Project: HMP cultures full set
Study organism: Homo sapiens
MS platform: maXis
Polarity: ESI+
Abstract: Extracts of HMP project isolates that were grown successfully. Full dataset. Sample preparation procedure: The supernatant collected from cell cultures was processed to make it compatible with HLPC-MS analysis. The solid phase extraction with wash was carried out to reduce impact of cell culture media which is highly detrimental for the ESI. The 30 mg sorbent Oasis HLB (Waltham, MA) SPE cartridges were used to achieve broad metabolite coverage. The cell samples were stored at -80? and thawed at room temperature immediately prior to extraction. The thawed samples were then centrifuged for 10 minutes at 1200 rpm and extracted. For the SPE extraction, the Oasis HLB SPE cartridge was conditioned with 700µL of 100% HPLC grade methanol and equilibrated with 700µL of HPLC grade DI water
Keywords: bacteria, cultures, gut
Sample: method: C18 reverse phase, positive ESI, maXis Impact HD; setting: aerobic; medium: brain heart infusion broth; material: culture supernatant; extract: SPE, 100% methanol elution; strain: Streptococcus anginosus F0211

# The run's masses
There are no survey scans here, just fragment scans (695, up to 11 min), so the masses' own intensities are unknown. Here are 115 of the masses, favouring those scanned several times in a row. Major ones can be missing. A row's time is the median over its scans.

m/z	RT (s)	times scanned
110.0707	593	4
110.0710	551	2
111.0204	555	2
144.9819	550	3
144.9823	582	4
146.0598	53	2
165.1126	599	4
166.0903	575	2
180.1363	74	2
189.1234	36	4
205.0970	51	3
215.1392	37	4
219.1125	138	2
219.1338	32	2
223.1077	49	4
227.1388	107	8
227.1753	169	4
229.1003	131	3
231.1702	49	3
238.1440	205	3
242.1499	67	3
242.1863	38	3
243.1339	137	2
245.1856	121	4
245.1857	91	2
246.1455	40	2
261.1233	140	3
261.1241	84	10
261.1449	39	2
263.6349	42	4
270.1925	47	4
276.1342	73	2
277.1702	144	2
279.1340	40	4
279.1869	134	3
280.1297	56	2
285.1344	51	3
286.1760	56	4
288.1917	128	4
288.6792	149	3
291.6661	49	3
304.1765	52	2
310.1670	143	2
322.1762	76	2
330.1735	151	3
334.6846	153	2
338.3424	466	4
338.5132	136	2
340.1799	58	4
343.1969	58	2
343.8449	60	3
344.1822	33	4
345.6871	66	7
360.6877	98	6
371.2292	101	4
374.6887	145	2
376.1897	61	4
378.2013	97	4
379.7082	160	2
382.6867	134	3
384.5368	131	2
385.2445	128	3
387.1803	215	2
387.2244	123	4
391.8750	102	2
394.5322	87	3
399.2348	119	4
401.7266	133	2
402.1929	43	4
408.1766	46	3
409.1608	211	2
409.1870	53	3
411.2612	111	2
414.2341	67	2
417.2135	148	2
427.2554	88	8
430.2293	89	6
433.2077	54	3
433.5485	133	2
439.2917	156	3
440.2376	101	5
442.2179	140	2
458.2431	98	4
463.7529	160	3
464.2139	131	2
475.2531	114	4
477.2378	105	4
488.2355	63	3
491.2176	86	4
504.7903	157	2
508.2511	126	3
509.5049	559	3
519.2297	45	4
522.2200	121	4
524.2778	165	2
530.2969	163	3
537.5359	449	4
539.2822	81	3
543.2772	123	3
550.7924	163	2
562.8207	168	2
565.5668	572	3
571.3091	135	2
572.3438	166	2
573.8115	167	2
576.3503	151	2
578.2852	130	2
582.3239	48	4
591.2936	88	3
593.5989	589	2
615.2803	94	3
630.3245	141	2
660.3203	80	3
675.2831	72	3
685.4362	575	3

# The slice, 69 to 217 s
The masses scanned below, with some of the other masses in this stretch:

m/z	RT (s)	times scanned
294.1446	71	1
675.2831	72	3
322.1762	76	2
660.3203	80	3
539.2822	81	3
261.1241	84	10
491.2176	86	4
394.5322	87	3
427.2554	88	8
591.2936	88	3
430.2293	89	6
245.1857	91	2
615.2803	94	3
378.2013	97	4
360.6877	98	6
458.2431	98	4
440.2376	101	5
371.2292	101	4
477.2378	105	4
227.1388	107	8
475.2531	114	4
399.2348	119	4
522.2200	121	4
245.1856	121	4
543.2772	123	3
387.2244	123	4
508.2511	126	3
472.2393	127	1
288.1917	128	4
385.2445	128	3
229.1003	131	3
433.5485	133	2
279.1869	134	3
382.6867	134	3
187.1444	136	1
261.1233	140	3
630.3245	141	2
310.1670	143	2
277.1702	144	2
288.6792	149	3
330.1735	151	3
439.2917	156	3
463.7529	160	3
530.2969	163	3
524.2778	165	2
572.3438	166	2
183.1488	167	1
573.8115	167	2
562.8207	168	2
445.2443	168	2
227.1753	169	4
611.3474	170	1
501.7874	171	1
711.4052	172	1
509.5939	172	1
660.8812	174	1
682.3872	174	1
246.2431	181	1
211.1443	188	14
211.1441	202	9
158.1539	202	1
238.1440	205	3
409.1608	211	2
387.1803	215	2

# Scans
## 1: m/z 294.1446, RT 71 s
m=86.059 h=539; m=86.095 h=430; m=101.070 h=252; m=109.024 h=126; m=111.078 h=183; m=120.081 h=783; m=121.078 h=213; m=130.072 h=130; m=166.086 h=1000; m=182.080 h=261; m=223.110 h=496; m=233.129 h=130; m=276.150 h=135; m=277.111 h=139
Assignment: Ion C14H20N3O4+, likely [M+H]+ of C14H19N3O4; structure open.
Chance of each structure for C14H19N3O4 [M+H]+: Ala-Gly-Phe, CC(N)C(=O)NCC(=O)NC(Cc1ccccc1)C(=O)O (0.43); none of these (0.57)

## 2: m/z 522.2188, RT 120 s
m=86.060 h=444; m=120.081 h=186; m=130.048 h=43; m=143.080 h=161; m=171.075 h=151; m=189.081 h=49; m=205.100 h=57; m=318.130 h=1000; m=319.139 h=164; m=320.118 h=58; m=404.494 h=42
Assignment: Ion C23H32N5O9+, likely [M+H]+ of C23H31N5O9; structure open.
Chance of each structure for C23H31N5O9 [M+H]+: NCC(=O)NC(Cc1ccccc1)C(=O)N1CC(O)CC1C(=O)NCC(=O)NC(CCC(=O)O)C(=O)O (in silico) (0.20); none of these (0.80)

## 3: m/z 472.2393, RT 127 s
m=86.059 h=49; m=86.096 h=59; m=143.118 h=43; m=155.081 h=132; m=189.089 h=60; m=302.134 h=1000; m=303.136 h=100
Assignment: Ion C20H34N5O8+, likely [M+H]+ of C20H33N5O8; structure open. Likely class: Polypeptides.
Chance of each structure for C20H33N5O8 [M+H]+: CCC(C)C(NC(=O)CN)C(=O)N1CCCC1C(=O)NCC(=O)NC(CCC(=O)O)C(=O)O (in silico) (0.05); CC(C)CC(NC(=O)CN)C(=O)N1CCCC1C(=O)NCC(=O)NC(CCC(=O)O)C(=O)O (in silico) (0.05); none of these (0.90)

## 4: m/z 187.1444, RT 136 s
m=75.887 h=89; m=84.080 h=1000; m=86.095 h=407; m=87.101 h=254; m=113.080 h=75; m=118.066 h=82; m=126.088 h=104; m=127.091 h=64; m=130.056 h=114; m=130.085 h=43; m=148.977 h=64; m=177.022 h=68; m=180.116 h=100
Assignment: Ion C9H19N2O2+, likely [M+H]+ of C9H18N2O2; structure open.

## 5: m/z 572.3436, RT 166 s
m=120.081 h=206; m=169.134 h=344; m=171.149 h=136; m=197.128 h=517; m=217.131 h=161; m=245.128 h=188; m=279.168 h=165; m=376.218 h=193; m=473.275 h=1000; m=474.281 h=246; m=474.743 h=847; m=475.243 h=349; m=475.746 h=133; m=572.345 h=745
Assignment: Tentatively CC(C)CC(NC(=O)C(Cc1ccccc1)NC(=O)C1CCCN1C(=O)C1CCCN1C(=O)C(N)C(C)C)C(=O)O or a related isomer (C30H45N5O6, [M+H]+). Likely class: Polypeptides.
Chance of each structure for C30H45N5O6 [M+H]+: CC(C)CC(NC(=O)C(Cc1ccccc1)NC(=O)C1CCCN1C(=O)C1CCCN1C(=O)C(N)C(C)C)C(=O)O (0.18); CCC(C)C(NC(=O)C(Cc1ccccc1)NC(=O)C1CCCN1C(=O)C1CCCN1C(=O)C(N)C(C)C)C(=O)O (in silico) (0.03); none of these (0.79)

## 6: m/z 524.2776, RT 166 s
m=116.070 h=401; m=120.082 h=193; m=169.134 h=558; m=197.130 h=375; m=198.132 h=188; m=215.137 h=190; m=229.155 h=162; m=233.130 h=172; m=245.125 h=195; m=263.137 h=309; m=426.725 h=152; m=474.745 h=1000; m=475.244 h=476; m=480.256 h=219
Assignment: By mass alone: 169.134 C9H17N2O+, 116.070 C5H10NO2+.

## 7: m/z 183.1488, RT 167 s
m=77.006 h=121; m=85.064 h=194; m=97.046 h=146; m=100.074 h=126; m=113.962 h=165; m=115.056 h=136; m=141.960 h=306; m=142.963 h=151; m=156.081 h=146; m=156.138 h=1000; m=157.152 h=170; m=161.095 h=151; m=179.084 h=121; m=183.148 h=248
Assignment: Neutral losses: HCN to 156.138. Ion formula probably C10H19N2O+. Much of the strong signal is not assigned to this ion.

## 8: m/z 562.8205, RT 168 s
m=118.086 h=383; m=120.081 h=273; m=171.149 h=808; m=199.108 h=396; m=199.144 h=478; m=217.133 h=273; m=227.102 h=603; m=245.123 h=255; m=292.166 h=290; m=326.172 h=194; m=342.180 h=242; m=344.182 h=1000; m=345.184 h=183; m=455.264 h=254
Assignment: By mass alone: 120.081 C8H10N+, 118.086 C5H12NO2+. Often a marker: 120.081 (phenylalanine immonium); isomers are possible.

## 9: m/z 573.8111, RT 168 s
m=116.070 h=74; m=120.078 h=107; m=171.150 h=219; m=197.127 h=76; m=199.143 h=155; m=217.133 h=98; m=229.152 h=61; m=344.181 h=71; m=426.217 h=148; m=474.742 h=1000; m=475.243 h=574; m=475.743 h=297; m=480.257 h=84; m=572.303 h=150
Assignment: By mass alone: 171.150 C9H19N2O+, 116.070 C5H10NO2+.

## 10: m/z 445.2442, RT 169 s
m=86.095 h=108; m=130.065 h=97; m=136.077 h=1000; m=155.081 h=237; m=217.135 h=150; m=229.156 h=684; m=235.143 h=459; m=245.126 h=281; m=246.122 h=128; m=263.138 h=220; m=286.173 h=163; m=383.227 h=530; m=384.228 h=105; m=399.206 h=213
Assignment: By mass alone: 130.065 C9H8N+, 86.095 C5H12N+.

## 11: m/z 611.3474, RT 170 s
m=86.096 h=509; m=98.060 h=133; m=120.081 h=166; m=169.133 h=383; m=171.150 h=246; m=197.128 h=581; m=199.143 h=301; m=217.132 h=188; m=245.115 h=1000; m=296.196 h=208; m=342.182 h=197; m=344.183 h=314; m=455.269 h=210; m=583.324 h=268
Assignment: By mass alone: 120.081 C8H10N+, 86.096 C5H12N+. Often a marker: 120.081 (phenylalanine immonium), 86.096 (leucine or isoleucine immonium); isomers are possible.

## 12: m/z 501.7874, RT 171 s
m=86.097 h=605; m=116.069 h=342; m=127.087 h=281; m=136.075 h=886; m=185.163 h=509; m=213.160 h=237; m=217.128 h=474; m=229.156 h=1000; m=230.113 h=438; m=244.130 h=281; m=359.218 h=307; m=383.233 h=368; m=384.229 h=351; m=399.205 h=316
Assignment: By mass alone: 127.087 C6H11N2O+, 86.097 C5H12N+. Often a marker: 86.097 (leucine or isoleucine immonium); isomers are possible.

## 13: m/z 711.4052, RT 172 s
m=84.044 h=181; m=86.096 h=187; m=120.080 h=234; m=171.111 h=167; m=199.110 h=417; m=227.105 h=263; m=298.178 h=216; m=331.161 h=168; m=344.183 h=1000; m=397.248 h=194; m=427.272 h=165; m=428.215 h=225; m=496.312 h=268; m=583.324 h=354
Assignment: By mass alone: 86.096 C5H12N+, 84.044 C4H6NO+. Often a marker: 86.096 (leucine or isoleucine immonium), 84.044 (glutamate or glutamine fragment); isomers are possible.

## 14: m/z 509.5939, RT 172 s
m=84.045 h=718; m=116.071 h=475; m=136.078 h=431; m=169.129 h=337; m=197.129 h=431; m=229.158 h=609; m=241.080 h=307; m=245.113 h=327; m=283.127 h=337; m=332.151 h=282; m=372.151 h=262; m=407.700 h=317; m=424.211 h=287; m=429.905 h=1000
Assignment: By mass alone: 116.071 C5H10NO2+, 84.045 C4H6NO+. Often a marker: 84.045 (glutamate or glutamine fragment); isomers are possible.

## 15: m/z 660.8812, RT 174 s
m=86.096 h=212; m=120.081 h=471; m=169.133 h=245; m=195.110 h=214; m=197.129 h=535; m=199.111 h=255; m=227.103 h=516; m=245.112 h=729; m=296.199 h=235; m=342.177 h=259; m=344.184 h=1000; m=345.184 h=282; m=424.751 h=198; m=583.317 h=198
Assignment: By mass alone: 120.081 C8H10N+, 86.096 C5H12N+. Often a marker: 120.081 (phenylalanine immonium), 86.096 (leucine or isoleucine immonium); isomers are possible.

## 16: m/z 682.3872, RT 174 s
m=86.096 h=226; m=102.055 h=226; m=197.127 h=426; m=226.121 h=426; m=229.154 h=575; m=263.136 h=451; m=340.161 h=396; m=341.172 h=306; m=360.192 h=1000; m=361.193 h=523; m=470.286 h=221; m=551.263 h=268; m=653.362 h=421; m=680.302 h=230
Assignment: By mass alone: 102.055 C4H8NO2+, 86.096 C5H12N+. Often a marker: 86.096 (leucine or isoleucine immonium); isomers are possible.

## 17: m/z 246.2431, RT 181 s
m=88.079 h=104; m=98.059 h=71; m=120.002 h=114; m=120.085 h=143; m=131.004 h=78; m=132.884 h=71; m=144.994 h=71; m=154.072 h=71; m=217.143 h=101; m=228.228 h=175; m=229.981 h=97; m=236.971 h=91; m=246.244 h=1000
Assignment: Ion formula probably C14H32NO2+.

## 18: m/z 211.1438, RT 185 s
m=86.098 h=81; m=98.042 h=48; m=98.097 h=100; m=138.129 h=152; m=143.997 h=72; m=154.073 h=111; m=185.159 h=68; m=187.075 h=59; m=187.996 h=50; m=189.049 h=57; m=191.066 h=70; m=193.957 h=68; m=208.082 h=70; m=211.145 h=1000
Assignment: Ion C11H19N2O2+, likely [M+H]+ of C11H18N2O2; structure open.

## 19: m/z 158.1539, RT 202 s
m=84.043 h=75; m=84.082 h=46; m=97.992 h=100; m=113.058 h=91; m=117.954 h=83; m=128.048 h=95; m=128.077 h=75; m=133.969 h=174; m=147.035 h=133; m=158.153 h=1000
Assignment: Ion formula probably C9H20NO+.

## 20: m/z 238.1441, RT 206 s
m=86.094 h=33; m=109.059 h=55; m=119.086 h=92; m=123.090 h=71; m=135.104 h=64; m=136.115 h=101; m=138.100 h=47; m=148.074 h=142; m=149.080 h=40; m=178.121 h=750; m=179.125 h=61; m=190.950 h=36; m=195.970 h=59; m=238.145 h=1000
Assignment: Ion C13H20NO3+, likely [M+H]+ of C13H19NO3; structure open. A better scan would help confirm this.

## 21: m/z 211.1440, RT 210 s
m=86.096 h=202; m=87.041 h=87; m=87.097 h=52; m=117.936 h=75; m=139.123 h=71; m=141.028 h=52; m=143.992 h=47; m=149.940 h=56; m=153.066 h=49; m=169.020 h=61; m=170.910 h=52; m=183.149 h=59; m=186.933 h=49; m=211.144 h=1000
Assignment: Neutral losses: CO to 183.149. Ion C11H19N2O2+, likely [M+H]+ of C11H18N2O2; structure open.

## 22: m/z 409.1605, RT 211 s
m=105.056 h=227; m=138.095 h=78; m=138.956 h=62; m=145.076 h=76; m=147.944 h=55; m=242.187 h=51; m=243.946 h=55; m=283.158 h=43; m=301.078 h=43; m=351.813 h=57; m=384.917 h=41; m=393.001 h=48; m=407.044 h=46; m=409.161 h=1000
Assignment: Ion formula probably C22H26NaO6+. A better scan would help confirm this.

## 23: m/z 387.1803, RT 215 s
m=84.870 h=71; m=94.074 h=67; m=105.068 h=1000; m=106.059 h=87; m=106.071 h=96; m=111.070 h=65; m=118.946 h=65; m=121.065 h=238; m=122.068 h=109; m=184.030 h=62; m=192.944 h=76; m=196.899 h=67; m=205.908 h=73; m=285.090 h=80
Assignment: Ion formula probably C22H27O6+. Much of the strong signal is not assigned to this ion.

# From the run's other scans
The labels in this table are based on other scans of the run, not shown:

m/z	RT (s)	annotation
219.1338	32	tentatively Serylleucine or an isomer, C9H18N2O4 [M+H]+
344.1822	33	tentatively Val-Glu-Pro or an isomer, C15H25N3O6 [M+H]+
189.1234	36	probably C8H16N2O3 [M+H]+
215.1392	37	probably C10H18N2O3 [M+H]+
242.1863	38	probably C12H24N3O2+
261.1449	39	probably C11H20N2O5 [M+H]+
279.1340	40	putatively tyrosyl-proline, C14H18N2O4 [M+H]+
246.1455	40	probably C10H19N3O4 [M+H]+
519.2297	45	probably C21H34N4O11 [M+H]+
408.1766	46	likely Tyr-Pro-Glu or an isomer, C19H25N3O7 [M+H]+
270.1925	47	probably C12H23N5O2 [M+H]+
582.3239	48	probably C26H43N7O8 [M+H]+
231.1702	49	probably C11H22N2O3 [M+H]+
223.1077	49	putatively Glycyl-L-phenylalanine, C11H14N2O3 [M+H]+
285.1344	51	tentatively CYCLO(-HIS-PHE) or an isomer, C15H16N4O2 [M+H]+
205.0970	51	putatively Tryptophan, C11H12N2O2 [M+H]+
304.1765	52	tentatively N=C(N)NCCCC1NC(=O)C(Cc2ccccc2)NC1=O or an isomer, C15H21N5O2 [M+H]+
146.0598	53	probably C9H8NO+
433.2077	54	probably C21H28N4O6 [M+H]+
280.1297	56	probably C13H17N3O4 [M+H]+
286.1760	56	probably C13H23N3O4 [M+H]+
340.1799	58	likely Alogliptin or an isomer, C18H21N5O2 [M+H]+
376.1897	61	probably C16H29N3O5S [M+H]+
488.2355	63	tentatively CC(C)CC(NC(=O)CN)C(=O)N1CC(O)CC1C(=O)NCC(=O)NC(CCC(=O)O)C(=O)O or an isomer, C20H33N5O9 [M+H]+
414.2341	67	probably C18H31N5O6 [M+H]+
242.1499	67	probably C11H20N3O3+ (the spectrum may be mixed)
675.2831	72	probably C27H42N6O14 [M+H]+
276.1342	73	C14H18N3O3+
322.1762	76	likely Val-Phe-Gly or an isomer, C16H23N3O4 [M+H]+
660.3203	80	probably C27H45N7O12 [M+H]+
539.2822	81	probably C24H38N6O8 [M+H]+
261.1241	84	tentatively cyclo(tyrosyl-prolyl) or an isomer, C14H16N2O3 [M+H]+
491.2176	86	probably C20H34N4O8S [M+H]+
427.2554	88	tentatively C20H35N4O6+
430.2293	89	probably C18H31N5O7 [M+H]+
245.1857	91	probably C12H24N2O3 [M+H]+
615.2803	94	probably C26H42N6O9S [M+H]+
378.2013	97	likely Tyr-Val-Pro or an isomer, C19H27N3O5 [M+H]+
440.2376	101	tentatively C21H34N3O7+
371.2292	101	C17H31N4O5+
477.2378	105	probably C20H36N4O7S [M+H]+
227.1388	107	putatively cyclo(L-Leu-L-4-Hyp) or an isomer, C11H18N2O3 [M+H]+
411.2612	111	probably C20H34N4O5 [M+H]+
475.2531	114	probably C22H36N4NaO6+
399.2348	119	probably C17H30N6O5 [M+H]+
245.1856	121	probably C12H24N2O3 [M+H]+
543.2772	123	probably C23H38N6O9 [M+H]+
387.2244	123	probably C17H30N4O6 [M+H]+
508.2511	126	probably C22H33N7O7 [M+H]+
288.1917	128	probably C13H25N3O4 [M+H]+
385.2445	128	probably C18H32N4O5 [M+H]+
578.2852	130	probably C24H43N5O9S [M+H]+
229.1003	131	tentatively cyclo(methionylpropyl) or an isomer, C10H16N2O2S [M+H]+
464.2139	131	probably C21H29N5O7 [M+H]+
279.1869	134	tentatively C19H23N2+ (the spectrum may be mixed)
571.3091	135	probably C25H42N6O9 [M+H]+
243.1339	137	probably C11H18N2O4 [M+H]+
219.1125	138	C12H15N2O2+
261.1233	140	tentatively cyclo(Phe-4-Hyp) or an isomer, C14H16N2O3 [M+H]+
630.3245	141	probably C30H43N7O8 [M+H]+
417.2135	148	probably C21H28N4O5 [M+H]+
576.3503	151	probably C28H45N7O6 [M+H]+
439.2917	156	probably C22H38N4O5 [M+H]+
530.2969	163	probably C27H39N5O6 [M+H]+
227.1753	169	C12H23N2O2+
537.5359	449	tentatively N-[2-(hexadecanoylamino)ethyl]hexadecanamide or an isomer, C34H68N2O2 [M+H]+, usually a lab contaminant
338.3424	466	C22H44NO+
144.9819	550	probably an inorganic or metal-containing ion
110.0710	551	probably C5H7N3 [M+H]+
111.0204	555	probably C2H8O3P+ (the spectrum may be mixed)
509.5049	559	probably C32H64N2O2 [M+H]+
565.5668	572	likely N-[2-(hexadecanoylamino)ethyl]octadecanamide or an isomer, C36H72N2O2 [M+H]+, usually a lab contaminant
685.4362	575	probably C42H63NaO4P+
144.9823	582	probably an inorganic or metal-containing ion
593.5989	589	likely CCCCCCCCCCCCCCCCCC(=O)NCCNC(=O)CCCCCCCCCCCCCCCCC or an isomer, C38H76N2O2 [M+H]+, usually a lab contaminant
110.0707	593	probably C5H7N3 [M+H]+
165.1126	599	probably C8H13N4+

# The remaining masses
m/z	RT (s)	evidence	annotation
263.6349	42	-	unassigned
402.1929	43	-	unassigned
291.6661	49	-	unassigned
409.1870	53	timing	probably [2M+H]+ of the molecule that gives 205.0970 (putatively Tryptophan)
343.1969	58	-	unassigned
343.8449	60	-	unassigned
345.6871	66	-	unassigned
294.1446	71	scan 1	probably C14H19N3O4 [M+H]+
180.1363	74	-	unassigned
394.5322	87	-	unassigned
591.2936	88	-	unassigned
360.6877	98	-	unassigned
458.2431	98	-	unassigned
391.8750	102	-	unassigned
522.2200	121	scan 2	probably C23H31N5O9 [M+H]+
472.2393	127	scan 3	probably C20H33N5O8 [M+H]+
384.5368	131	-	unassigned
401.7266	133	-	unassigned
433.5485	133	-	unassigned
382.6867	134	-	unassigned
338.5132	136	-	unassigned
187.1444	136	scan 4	probably C9H18N2O2 [M+H]+
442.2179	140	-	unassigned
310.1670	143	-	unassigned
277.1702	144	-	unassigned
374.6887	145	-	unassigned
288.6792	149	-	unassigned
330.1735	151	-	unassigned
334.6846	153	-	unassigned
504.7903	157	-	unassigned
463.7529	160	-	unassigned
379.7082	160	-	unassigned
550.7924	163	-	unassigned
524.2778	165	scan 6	unassigned
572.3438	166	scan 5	tentatively CC(C)CC(NC(=O)C(Cc1ccccc1)NC(=O)C1CCCN1C(=O)C1CCCN1C(=O)C(N)C(C)C)C(=O)O or an isomer, C30H45N5O6 [M+H]+
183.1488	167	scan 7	tentatively C10H19N2O+ (the spectrum may be mixed)
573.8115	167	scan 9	unassigned
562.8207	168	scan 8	unassigned
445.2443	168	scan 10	unassigned
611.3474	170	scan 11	unassigned
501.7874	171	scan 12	unassigned
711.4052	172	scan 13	unassigned
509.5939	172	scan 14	unassigned
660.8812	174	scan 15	unassigned
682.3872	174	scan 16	unassigned
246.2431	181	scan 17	tentatively C14H32NO2+
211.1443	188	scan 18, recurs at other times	probably C11H18N2O2 [M+H]+ (perhaps background, or a peak's tail)
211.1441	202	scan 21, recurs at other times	probably C11H18N2O2 [M+H]+ (perhaps background, or a peak's tail)
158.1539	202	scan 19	tentatively C9H20NO+
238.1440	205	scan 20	probably C13H19NO3 [M+H]+
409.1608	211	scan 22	tentatively C22H26NaO6+
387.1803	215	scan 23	tentatively C22H27O6+ (the spectrum may be mixed)
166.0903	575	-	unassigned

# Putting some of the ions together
- At 51 s, 2 masses probably come from one molecule, putatively Tryptophan (C11H12N2O2): 205.0970 [M+H]+ and 409.1870 [2M+H]+.